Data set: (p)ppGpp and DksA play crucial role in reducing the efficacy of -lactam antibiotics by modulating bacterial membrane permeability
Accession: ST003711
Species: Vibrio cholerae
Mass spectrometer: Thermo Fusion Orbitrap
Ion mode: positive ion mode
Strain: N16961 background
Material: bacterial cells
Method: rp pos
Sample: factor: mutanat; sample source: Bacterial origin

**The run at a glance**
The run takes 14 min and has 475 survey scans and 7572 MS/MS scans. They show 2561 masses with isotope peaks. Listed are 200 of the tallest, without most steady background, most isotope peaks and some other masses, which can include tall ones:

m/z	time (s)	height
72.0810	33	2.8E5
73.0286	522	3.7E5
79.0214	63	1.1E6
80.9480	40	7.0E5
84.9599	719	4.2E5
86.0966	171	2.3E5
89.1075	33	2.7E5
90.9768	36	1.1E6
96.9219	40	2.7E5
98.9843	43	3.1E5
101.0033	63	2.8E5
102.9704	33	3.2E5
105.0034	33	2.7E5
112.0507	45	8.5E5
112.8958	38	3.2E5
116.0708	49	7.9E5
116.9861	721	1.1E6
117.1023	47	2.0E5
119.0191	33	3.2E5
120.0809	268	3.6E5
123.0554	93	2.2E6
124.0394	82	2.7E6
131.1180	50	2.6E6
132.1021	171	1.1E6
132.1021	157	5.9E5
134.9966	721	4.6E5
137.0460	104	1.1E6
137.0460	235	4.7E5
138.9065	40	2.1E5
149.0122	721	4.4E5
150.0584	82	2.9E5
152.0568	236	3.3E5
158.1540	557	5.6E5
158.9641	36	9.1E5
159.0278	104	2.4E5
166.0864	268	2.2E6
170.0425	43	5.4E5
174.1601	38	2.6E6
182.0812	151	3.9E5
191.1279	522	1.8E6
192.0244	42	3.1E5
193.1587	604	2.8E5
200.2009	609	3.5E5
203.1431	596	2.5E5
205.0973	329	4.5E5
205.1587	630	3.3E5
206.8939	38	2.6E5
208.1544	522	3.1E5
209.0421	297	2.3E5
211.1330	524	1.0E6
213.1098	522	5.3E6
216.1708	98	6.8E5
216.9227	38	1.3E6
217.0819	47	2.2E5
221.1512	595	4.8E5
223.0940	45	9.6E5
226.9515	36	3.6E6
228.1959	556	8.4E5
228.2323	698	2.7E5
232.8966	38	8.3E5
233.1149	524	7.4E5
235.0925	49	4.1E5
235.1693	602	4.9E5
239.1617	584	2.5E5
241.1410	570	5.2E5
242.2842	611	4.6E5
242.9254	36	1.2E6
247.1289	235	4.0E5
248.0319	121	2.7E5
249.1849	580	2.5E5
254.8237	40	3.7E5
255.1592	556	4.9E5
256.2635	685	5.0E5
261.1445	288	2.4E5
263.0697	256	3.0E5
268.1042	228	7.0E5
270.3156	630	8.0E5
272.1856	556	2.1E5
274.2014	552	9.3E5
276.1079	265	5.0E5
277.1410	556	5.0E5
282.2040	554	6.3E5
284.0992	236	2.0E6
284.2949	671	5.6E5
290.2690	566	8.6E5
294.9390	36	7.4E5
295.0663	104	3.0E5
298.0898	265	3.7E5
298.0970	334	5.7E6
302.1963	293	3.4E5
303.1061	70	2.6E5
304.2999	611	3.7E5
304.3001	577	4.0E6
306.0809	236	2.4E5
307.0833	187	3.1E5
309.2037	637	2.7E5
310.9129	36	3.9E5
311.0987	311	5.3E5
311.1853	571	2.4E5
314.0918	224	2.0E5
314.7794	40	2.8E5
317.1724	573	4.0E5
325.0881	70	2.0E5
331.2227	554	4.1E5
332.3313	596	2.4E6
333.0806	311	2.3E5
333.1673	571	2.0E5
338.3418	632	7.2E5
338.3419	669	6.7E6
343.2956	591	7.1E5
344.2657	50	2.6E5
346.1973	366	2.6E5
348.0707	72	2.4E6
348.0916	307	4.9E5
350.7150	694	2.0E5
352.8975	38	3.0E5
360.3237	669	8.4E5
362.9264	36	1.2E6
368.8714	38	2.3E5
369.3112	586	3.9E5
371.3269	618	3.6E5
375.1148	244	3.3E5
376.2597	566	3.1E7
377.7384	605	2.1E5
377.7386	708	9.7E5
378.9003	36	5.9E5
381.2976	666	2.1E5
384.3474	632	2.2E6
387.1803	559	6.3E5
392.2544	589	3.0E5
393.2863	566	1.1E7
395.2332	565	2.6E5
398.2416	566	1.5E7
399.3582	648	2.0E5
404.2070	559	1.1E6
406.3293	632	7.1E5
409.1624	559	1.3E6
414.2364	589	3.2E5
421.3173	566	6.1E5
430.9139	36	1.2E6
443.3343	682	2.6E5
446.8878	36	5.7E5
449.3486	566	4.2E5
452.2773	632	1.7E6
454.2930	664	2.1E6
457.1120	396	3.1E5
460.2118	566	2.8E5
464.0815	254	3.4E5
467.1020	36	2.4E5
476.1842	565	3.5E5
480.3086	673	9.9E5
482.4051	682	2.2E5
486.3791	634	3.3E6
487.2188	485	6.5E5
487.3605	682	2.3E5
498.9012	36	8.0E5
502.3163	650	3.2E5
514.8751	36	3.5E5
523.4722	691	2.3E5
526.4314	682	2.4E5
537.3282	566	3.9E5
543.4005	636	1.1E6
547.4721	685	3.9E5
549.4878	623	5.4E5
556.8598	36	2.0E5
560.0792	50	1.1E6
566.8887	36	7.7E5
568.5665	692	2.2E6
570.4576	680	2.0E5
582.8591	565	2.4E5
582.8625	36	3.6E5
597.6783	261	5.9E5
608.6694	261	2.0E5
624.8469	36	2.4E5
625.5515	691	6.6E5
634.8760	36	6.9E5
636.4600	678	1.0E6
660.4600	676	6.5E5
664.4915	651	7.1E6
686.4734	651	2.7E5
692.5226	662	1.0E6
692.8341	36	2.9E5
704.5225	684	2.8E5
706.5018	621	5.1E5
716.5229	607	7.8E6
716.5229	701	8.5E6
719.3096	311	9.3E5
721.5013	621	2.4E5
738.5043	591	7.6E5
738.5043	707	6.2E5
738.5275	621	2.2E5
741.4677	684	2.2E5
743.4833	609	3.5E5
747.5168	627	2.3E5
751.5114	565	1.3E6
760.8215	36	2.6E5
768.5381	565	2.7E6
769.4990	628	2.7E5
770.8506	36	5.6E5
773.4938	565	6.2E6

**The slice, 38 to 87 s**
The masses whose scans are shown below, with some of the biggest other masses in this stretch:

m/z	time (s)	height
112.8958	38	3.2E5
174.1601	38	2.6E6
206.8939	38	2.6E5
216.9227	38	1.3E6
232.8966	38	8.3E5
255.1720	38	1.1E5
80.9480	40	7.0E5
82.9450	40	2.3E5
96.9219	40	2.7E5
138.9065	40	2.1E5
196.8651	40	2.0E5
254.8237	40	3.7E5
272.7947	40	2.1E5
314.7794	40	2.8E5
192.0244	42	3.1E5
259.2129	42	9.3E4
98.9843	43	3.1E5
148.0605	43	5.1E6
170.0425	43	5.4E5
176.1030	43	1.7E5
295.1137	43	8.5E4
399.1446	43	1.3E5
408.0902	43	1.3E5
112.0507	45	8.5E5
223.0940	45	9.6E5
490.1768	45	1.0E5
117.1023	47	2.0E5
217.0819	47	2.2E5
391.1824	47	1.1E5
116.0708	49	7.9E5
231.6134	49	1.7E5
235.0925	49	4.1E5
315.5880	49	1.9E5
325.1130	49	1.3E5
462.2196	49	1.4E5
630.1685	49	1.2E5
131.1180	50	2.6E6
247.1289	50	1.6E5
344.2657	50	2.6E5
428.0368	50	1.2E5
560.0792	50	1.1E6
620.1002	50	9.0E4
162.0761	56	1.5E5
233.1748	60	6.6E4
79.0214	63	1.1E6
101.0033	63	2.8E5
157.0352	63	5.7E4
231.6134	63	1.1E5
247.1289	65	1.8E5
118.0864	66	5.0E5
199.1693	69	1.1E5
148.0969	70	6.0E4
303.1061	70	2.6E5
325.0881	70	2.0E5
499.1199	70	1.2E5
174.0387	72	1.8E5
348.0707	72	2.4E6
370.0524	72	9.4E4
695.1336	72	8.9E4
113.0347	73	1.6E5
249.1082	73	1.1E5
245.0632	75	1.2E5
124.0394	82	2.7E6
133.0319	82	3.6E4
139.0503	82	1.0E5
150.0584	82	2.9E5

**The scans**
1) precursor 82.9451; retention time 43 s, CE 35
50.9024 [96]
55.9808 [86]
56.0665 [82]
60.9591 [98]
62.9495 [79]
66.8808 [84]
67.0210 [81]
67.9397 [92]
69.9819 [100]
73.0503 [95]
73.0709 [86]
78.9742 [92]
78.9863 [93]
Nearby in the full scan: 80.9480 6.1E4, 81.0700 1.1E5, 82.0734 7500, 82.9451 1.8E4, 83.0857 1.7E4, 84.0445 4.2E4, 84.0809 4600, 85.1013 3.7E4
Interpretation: Reads as inorganic or metal-containing ion. (p = 0.65)

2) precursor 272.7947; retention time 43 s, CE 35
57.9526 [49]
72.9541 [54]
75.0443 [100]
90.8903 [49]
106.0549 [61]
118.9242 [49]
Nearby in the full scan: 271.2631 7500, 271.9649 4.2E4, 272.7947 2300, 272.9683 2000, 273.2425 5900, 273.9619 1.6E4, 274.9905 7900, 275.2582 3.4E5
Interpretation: Reads as inorganic or metal-containing ion. (p = 0.65) The spectrum may be mixed.

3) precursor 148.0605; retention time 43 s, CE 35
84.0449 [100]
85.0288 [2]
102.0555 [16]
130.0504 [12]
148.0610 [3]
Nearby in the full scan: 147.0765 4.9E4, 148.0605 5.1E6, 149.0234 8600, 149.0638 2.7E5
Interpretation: Best structure, with high confidence: glutamic acid, NC(CCC(=O)O)C(=O)O (C5H9NO4, [M+H]+). (p = 0.94).
Annotated peaks:
  m/z 84.0449 C4H6NO+ loss of CH2O2 + H2O
  m/z 102.0555 C4H8NO2+ loss of CH2O2
  m/z 130.0504 C5H8NO3+ loss of H2O
  m/z 148.0610 precursor
Chance of each structure for C5H9NO4 [M+H]+:
  glutamic acid, NC(CCC(=O)O)C(=O)O: 94%
  other: 6%

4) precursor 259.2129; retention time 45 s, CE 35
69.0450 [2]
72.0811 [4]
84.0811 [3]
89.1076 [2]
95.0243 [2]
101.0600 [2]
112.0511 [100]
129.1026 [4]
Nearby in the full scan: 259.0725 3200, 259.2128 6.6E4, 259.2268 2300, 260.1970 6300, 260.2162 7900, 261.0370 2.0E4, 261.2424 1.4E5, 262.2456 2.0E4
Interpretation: Likely formula C12H26N4O2 ([M+H]+, ion C12H27N4O2+). (p = 0.91). Likely class: Carboxylic acids and derivatives. This scan alone may not settle the call.
Annotated peaks:
  m/z 72.0811 C4H10N+ loss of C8H17N3O2
  m/z 112.0511 C4H6N3O+
Chance of each structure for C12H26N4O2 [M+H]+:
  CC(=O)NC(CCCCN)C(=O)NCCCCN (in silico): 17%
  other: 83%

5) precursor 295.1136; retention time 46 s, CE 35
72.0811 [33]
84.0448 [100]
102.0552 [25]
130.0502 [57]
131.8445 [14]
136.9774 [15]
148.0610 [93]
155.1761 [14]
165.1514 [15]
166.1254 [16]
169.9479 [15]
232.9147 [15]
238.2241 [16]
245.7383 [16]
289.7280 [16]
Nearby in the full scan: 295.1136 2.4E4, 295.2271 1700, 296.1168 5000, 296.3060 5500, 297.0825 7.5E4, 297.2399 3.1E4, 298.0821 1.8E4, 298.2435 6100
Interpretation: Elutes with scan 3, and together they fit one molecule, C5H9NO4, as [M+H]+ there and [2M+H]+ here. So this ion is probably C10H19N2O8+.
Annotated peaks:
  m/z 72.0811 C4H10N+
  m/z 84.0448 C4H6NO+
  m/z 102.0552 C4H8NO2+ loss of C6H11NO6
  m/z 130.0502 C5H8NO3+ loss of C5H11NO5
  m/z 148.0610 C5H10NO4+ loss of C5H9NO4

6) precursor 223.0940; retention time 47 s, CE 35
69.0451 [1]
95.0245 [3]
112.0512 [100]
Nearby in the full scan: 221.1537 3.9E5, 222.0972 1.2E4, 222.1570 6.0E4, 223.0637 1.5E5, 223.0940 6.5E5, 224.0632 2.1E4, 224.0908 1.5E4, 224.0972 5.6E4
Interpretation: Composition C8H11N6O2+; not identified further. (p = 1.00).
Annotated peaks:
  m/z 112.0512 C4H6N3O+ loss of C4H5N3O

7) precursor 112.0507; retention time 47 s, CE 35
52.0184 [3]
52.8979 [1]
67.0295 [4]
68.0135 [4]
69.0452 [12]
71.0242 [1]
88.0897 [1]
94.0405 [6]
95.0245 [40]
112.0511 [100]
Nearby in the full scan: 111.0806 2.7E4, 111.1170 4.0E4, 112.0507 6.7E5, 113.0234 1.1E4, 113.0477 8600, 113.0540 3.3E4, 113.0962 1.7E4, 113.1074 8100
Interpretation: Appears at about the same time as scan 6, whose fragments include this mass, so it may be a piece broken off in the ion source. From this scan alone: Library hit: Cytosine; C4H5N3O; [M+H]+; N=c1ccnc(O)[nH]1.
Annotated peaks:
  m/z 52.0184 C3H2N+ loss of CH4N2O
  m/z 67.0295 C3H3N2+ loss of CH3NO
  m/z 68.0135 C3H2NO+ loss of CH4N2
  m/z 69.0452 C3H5N2+ loss of HNCO
  m/z 71.0242 C2H3N2O+ loss of C2H3N
  m/z 94.0405 C4H4N3+ loss of H2O
  m/z 95.0245 C4H3N2O+ loss of NH3
  m/z 112.0511 precursor

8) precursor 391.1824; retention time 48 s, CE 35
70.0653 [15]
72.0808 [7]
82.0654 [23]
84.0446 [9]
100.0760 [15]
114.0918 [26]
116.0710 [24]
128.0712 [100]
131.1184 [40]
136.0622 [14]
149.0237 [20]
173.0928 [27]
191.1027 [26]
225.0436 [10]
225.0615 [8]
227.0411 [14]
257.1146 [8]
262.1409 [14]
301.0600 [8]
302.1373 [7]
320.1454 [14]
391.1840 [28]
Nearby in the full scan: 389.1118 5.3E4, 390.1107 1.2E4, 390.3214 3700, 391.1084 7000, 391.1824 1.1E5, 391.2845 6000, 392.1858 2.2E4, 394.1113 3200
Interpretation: Likely formula C15H26N4O8 ([M+H]+, ion C15H27N4O8+). (p = 0.96).
Annotated peaks:
  m/z 70.0653 C4H8N+
  m/z 72.0808 C4H10N+
  m/z 82.0654 C5H8N+
  m/z 84.0446 C4H6NO+
  m/z 100.0760 C5H10NO+
  m/z 114.0918 C6H12NO+
  m/z 116.0710 C5H10NO2+
  m/z 128.0712 C6H10NO2+
  m/z 131.1184 C6H15N2O+
  m/z 149.0237 C8H5O3+
  m/z 173.0928 C7H13N2O3+
  m/z 191.1027 C7H15N2O4+
  m/z 225.0615 C7H13O8+ loss of C8H14N4
  m/z 257.1146 C11H17N2O5+ loss of C4H10N2O3
  m/z 262.1409 C10H20N3O5+ loss of C5H7NO3
  m/z 391.1840 precursor
Chance of each structure for C15H26N4O8 [M+H]+:
  alanyl-gamma-glutamyl-meso-diaminopimelic acid, CC(N)C(=O)NC(CCC(=O)NC(CCCC(N)C(=O)O)C(=O)O)C(=O)O: 48%
  CC(NC(=O)C(CCCC(N)C(=O)O)NC(=O)CCC(N)C(=O)O)C(=O)O: 7%
  other: 45%

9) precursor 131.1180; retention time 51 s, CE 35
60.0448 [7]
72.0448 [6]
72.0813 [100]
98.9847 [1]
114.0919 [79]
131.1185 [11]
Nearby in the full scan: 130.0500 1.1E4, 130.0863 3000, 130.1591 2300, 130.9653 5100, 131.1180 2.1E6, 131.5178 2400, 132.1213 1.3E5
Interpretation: Composition C6H15N2O+; not identified further. (p = 1.00).
Annotated peaks:
  m/z 60.0448 C2H6NO+ loss of C4H9N
  m/z 72.0448 C3H6NO+ loss of C3H9N
  m/z 72.0813 C4H10N+ loss of C2H5NO
  m/z 114.0919 C6H12NO+ loss of NH3
  m/z 131.1185 precursor

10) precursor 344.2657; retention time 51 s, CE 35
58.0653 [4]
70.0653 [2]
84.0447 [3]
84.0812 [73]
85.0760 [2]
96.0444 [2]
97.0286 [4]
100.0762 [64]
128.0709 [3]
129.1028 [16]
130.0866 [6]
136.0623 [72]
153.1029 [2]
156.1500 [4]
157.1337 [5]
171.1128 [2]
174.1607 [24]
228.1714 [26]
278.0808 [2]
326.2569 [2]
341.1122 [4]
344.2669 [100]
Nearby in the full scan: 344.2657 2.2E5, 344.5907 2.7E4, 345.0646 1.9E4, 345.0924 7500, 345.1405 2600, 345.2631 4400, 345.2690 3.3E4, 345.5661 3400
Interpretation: C16H34N5O3+ fits the precursor's mass; [M+H]+ of C16H33N5O3. Structure not assigned.
Annotated peaks:
  m/z 58.0653 C3H8N+
  m/z 84.0447 C4H6NO+
  m/z 84.0812 C5H10N+
  m/z 97.0286 C5H5O2+
  m/z 100.0762 C5H10NO+
  m/z 128.0709 C6H10NO2+
  m/z 129.1028 C6H13N2O+
  m/z 130.0866 C6H12NO2+
  m/z 136.0623 C5H6N5+
  m/z 156.1500 C8H18N3+ loss of C8H16N2O3
  m/z 157.1337 C8H17N2O+ loss of C8H17N3O2
  m/z 174.1607 C8H20N3O+ loss of C8H14N2O2
  m/z 228.1714 C11H22N3O2+ loss of C5H12N2O
  m/z 344.2669 precursor

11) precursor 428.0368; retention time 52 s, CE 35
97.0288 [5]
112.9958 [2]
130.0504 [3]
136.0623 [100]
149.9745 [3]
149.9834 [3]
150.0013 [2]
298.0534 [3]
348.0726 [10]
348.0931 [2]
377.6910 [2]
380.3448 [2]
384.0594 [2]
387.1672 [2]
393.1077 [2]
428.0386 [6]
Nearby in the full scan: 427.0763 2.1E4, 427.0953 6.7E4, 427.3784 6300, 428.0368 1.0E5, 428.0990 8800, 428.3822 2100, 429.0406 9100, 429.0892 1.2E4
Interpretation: Composition C10H16N5O10P2+; not identified further. (p = 1.00).
Annotated peaks:
  m/z 97.0288 C5H5O2+
  m/z 136.0623 C5H6N5+
  m/z 348.0726 C10H15N5O7P+ loss of HPO3
  m/z 428.0386 precursor

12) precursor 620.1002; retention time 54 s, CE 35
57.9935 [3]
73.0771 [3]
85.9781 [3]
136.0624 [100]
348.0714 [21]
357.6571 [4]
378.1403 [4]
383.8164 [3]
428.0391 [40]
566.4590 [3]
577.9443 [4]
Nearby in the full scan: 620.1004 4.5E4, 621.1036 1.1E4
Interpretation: [M+H]+ of C17H27N5O16P2; probably ADP-glycero-manno-heptose, Nc1ncnc2c1ncn2C1OC(COP(=O)(O)OP(=O)(O)OC2OC(C(O)CO)C(O)C(O)C2O)C(O)C1O or a near isomer. (p = 0.79). Likely class: Purine nucleotides.
Annotated peaks:
  m/z 136.0624 C5H6N5+

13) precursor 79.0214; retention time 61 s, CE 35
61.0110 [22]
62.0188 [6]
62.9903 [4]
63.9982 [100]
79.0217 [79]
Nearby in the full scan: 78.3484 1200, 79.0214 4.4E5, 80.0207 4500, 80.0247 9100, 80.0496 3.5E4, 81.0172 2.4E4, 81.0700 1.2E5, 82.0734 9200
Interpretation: Best structure, with high confidence: Dimethyl sulfoxide, C[S+](C)[O-] (C2H6OS, [M+H]+). (p = 0.90).
Annotated peaks:
  m/z 61.0110 C2H5S+ loss of H2O
  m/z 62.9903 CH3OS+ loss of CH4
  m/z 79.0217 precursor
Chance of each structure for C2H6OS [M+H]+:
  Dimethyl sulfoxide, C[S+](C)[O-]: 90%
  other: 10%

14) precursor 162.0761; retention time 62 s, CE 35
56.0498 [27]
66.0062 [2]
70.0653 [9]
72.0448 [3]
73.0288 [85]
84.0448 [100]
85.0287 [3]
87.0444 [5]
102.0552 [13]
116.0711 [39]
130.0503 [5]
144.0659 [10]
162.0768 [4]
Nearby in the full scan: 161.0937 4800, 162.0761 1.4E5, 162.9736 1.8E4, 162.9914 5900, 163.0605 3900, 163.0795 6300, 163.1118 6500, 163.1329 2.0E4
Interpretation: Composition C6H12NO4+; not identified further. This scan alone may not settle the call. (p = 0.98).
Annotated peaks:
  m/z 56.0498 C3H6N+ loss of C3H6O4
  m/z 70.0653 C4H8N+ loss of C2H4O4
  m/z 73.0288 C3H5O2+ loss of C3H7NO2
  m/z 84.0448 C4H6NO+ loss of C2H6O3
  m/z 87.0444 C4H7O2+ loss of C2H5NO2
  m/z 102.0552 C4H8NO2+ loss of C2H4O2
  m/z 116.0711 C5H10NO2+ loss of CH2O2
  m/z 130.0503 C5H8NO3+ loss of CH4O
  m/z 144.0659 C6H10NO3+ loss of H2O
  m/z 162.0768 precursor

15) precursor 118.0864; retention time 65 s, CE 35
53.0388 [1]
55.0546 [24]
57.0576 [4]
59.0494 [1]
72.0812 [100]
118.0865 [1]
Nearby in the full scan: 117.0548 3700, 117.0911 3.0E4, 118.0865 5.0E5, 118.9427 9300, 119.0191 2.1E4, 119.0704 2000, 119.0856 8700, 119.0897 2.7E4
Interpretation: Composition C5H12NO2+; not identified further. (p = 1.00). Likely class: Carboxylic acids and derivatives.
Annotated peaks:
  m/z 55.0546 C4H7+ loss of CH5NO2
  m/z 72.0812 C4H10N+ loss of CH2O2
  m/z 118.0865 precursor

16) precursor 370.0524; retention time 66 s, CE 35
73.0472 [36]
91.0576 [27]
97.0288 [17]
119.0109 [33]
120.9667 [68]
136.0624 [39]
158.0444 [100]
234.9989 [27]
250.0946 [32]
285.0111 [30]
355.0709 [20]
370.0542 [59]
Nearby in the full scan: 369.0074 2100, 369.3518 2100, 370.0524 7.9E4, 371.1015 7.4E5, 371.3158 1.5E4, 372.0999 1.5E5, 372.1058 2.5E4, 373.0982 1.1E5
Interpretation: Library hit: adenosine 5'-monophosphate; C10H14N5O7P; [M+Na]+; n1cnc2c(ncn2C2OC(COP(=O)(O)O)C(O)C2O)c1N.
Annotated peaks:
  m/z 97.0288 C5H5O2+
  m/z 119.0109 C5H4NaO2+
  m/z 136.0624 C5H6N5+ protonated adenine
  m/z 158.0444 C5H5N5Na+
  m/z 370.0542 precursor

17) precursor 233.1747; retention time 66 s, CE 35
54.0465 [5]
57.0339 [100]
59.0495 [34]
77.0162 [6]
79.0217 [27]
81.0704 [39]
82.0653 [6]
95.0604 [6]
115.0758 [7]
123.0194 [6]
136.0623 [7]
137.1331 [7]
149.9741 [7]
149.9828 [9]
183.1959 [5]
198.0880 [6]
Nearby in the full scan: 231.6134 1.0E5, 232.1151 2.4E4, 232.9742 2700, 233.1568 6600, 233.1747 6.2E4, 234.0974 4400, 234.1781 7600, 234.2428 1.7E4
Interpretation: Composition C12H25O4+; not identified further. (p = 0.98).
Annotated peaks:
  m/z 57.0339 C3H5O+ loss of C9H20O3
  m/z 59.0495 C3H7O+ loss of C9H18O3
  m/z 81.0704 C6H9+
  m/z 115.0758 C6H11O2+ loss of C6H14O2
  m/z 137.1331 C10H17+
Chance of each structure:
  C=CCOCC(C)OCC(C)OCC(C)O as [M+H]+: 5%
  Tetrapropylene glycol, CC(O)COC(C)COC(C)COC(C)CO as [M+H-H2O]+: 5%
  other: 90%

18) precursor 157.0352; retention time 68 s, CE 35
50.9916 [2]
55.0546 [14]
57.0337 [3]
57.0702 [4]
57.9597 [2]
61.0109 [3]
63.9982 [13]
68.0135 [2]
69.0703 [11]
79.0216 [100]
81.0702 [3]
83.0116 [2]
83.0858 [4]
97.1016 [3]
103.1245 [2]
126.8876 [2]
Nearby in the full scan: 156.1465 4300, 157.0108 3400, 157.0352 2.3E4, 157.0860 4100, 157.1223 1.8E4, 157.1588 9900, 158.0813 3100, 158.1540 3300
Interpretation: Elutes with scan 13, and the two masses fit one molecule, C2H6OS, as [M+H]+ there and [2M+H]+ here. The ion is then C4H13O2S2+.
Annotated peaks:
  m/z 55.0546 C4H7+
  m/z 79.0216 C2H7OS+ loss of C2H6OS

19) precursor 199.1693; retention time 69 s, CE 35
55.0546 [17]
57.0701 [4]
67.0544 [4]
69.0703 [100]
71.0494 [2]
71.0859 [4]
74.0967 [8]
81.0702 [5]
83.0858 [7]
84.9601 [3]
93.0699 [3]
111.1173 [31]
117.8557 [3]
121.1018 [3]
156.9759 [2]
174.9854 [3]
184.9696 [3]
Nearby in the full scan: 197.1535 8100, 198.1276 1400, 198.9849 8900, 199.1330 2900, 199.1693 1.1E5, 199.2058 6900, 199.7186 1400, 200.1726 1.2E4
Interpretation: Composition C12H23O2+; not identified further. (p = 1.00).
Annotated peaks:
  m/z 55.0546 C4H7+ loss of C8H16O2
  m/z 57.0701 C4H9+ loss of C8H14O2
  m/z 69.0703 C5H9+ loss of C7H14O2
  m/z 71.0859 C5H11+ loss of C7H12O2
  m/z 81.0702 C6H9+ loss of C6H14O2
  m/z 83.0858 C6H11+ loss of C6H12O2
  m/z 111.1173 C8H15+ loss of C4H8O2

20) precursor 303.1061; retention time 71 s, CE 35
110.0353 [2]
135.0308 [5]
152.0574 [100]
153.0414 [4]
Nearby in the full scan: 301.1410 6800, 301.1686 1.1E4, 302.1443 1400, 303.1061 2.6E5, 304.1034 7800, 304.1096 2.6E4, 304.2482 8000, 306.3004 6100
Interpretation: Composition C10H11N10O2+; not identified further. (p = 0.92). Likely class: Imidazopyrimidines.
Annotated peaks:
  m/z 135.0308 C5H3N4O+ loss of C5H8N6O
  m/z 152.0574 C5H6N5O+ loss of C5H5N5O

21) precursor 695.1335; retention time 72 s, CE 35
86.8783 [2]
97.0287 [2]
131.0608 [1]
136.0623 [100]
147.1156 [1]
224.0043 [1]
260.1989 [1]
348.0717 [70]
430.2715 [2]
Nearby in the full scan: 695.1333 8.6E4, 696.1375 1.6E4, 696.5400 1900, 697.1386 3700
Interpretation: Comes out with scan 16, and the two masses fit one molecule, C10H14N5O7P, as [M+Na]+ there and [2M+H]+ here. The ion is then C20H29N10O14P2+.
Annotated peaks:
  m/z 136.0623 C5H6N5+

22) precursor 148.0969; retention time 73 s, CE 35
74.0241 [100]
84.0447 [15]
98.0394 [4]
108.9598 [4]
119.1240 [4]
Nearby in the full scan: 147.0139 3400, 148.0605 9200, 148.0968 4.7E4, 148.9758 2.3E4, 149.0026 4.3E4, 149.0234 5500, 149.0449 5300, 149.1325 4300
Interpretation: Composition C6H14NO3+; not identified further. (p = 1.00).
Annotated peaks:
  m/z 74.0241 C2H4NO2+ loss of C4H10O
  m/z 84.0447 C4H6NO+

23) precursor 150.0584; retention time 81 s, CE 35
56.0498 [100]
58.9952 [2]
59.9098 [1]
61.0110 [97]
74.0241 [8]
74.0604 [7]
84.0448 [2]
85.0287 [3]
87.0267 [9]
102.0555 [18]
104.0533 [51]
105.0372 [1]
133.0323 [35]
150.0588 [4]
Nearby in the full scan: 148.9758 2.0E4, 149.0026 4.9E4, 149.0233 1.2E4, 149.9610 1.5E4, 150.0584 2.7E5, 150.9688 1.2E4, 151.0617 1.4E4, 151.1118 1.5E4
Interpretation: [M+H]+ of Methionine (C5H11NO2S); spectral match. CSCCC(N)C(=O)O Stereochemistry is not determined.
Annotated peaks:
  m/z 56.0498 C3H6N+ loss of C2H6O2S
  m/z 58.9952 C2H3S+ loss of C3H9NO2
  m/z 61.0110 C2H5S+ loss of C3H7NO2
  m/z 74.0241 C2H4NO2+ loss of C3H8S
  m/z 74.0604 C3H8NO+ loss of C2H4OS
  m/z 84.0448 C4H6NO+
  m/z 85.0287 C4H5O2+
  m/z 87.0267 C4H7S+ loss of CH5NO2
  m/z 102.0555 C4H8NO2+ loss of CH4S
  m/z 104.0533 C4H10NS+ loss of CH2O2
  m/z 105.0372 C4H9OS+ loss of CH3NO
  m/z 133.0323 C5H9O2S+ loss of NH3
  m/z 150.0588 precursor

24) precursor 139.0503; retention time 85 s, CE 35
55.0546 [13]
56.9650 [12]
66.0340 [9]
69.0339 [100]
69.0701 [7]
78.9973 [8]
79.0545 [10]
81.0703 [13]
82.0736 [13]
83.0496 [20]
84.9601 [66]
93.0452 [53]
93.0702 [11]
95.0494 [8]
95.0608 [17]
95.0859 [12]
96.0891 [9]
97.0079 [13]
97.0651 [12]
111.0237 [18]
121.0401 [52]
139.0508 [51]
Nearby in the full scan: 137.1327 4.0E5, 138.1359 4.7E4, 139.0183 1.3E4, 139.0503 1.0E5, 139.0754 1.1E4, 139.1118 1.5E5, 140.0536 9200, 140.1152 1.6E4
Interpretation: Likely formula C6H6N2O2 ([M+H]+, ion C6H7N2O2+). (p = 0.96).
Annotated peaks:
  m/z 55.0546 C4H7+ loss of C2N2O2
  m/z 66.0340 C4H4N+ loss of C2H3NO2
  m/z 69.0339 C4H5O+ loss of C2H2N2O
  m/z 83.0496 C5H7O+ loss of CN2O
  m/z 93.0452 C5H5N2+ loss of CH2O2
  m/z 95.0608 C5H7N2+ loss of CO2
  m/z 121.0401 C6H5N2O+ loss of H2O
  m/z 139.0508 precursor
Chance of each structure for C6H6N2O2 [M+H]+:
  Urocanic acid, O=C(O)C=Cc1cnc[nH]1: 44%
  2-(1H-pyrimidin-6-ylidene)acetic acid, O=C(O)C=C1C=CN=CN1: 10%
  2-cyanoethyl-isoxazolin-5-one, N#CCCC1=NOC(=O)C1: 3%
  1H-1,4-diazepine-7-carboxylic acid, O=C(O)C1=CC=NC=CN1: 3%
  3-imino-4H-pyridine-2-carboxylic acid, N=C1CC=CN=C1C(=O)O: 3%
  other: 37%

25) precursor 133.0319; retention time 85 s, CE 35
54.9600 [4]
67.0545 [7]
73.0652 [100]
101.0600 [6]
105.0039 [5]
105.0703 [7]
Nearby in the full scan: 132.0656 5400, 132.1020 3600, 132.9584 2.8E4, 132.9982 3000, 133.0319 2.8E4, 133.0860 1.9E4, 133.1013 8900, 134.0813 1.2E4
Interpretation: Elutes with scan 23, and together they fit one molecule, C5H11NO2S, as [M+H]+ there and [M+H-NH3]+ here. That would make the ion C5H9O2S+.
Annotated peaks:
  m/z 67.0545 C5H7+ loss of H2O2S
  m/z 73.0652 C4H9O+ loss of COS
  m/z 101.0600 C5H9O2+ loss of S
Chance of each structure for C5H8O2S [M+H]+:
  C=CCOC(=O)SC (in silico): 6%
  4,4-dimethyl-1,3-oxathiolan-2-one, CC1(C)COC(=O)S1: 5%
  other: 89%

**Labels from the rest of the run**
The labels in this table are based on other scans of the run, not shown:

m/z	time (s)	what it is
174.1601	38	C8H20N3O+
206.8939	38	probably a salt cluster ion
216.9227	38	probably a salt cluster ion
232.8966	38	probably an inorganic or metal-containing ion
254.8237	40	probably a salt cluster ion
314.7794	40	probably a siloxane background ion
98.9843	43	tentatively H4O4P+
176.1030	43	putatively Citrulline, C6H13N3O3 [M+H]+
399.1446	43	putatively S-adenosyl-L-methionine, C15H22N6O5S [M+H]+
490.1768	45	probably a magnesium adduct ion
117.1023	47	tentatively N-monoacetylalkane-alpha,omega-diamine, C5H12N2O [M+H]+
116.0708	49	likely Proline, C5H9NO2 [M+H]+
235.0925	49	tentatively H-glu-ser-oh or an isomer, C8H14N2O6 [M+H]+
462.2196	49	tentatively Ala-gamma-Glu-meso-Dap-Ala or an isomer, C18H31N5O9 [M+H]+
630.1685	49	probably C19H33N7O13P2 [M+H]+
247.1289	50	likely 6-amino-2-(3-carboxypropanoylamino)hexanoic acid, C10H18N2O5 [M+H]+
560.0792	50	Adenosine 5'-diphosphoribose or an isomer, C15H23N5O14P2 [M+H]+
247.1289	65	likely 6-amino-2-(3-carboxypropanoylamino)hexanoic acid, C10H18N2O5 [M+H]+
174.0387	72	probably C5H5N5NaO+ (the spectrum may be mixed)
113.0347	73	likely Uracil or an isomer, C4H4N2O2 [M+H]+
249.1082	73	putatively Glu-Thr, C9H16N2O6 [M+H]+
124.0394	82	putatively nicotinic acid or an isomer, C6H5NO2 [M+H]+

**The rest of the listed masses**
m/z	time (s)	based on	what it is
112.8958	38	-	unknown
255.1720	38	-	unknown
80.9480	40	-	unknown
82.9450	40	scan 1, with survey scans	probably an isotope peak of 80.9480
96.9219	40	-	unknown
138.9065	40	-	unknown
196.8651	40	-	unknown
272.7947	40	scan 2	probably an inorganic or metal-containing ion
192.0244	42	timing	probably [M+2Na-H]+ of the molecule that gives 148.0605 (glutamic acid)
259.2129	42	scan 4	probably C12H26N4O2 [M+H]+
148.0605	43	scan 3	glutamic acid, C5H9NO4 [M+H]+
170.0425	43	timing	probably [M+Na]+ of the molecule that gives 148.0605 (glutamic acid)
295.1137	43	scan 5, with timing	probably [2M+H]+ of the molecule that gives 148.0605 (glutamic acid)
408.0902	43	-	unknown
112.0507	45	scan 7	putatively Cytosine, C4H5N3O [M+H]+
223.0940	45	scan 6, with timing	probably [2M+H]+ of the molecule that gives 112.0507 (putatively Cytosine)
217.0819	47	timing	probably [M+H-H2O]+ of the molecule that gives 235.0925 (tentatively H-glu-ser-oh or an isomer)
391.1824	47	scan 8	probably C15H26N4O8 [M+H]+
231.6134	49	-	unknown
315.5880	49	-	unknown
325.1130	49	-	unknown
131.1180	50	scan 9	C6H15N2O+
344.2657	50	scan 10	probably C16H33N5O3 [M+H]+
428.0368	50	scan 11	C10H16N5O10P2+
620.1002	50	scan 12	likely ADP-glycero-manno-heptose or an isomer, C17H27N5O16P2 [M+H]+
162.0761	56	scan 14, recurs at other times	probably C6H12NO4+ (perhaps background, or a peak's tail)
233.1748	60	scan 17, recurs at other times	C12H25O4+ (perhaps background, or a peak's tail)
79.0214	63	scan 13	Dimethyl sulfoxide, C2H6OS [M+H]+, usually a lab contaminant
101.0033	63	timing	probably [M+Na]+ of the molecule that gives 79.0214 (Dimethyl sulfoxide), usually a lab contaminant
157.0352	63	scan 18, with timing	probably [2M+H]+ of the molecule that gives 79.0214 (Dimethyl sulfoxide), usually a lab contaminant
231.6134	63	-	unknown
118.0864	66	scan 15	C5H12NO2+
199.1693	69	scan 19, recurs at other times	C12H23O2+ (perhaps background, or a peak's tail)
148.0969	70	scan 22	C6H14NO3+
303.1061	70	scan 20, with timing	probably [2M+H]+ of the molecule that gives 174.0387 (C5H5N5O)
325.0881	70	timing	probably [2M+Na]+ of the molecule that gives 174.0387 (C5H5N5O)
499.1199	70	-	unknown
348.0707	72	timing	probably [M+H]+ of the molecule that gives 370.0524 (putatively adenosine 5'-monophosphate)
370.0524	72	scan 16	putatively adenosine 5'-monophosphate, C10H14N5O7P [M+Na]+
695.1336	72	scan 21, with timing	probably [2M+H]+ of the molecule that gives 370.0524 (putatively adenosine 5'-monophosphate)
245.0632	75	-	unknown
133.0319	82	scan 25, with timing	probably [M+H-NH3]+ of the molecule that gives 150.0584 (putatively Methionine)
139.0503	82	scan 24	probably C6H6N2O2 [M+H]+
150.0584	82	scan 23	putatively Methionine, C5H11NO2S [M+H]+

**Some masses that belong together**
- At 43 s, 4 masses probably come from one molecule, glutamic acid (C5H9NO4): 148.0605 [M+H]+, 170.0425 [M+Na]+, 192.0244 [M+2Na-H]+ and 295.1137 [2M+H]+.
- At 45 s, 2 masses probably come from one molecule, putatively Cytosine (C4H5N3O): 112.0507 [M+H]+ and 223.0940 [2M+H]+.
- At 49 s, 2 masses probably come from one molecule, tentatively H-glu-ser-oh or an isomer (C8H14N2O6): 235.0925 [M+H]+ and 217.0819 [M+H-H2O]+.
- At 63 s, 3 masses probably come from one molecule, Dimethyl sulfoxide (C2H6OS), usually a lab contaminant: 79.0214 [M+H]+, 101.0033 [M+Na]+ and 157.0352 [2M+H]+.
- At 72 s, 3 masses probably come from one molecule, putatively adenosine 5'-monophosphate (C10H14N5O7P): 370.0524 [M+Na]+, 348.0707 [M+H]+ and 695.1336 [2M+H]+.
- At 72 s, 3 masses probably come from one molecule, C5H5N5O: 174.0387 [M+Na]+, 303.1061 [2M+H]+ and 325.0881 [2M+Na]+.
- At 82 s, 2 masses probably come from one molecule, putatively Methionine (C5H11NO2S): 150.0584 [M+H]+ and 133.0319 [M+H-NH3]+.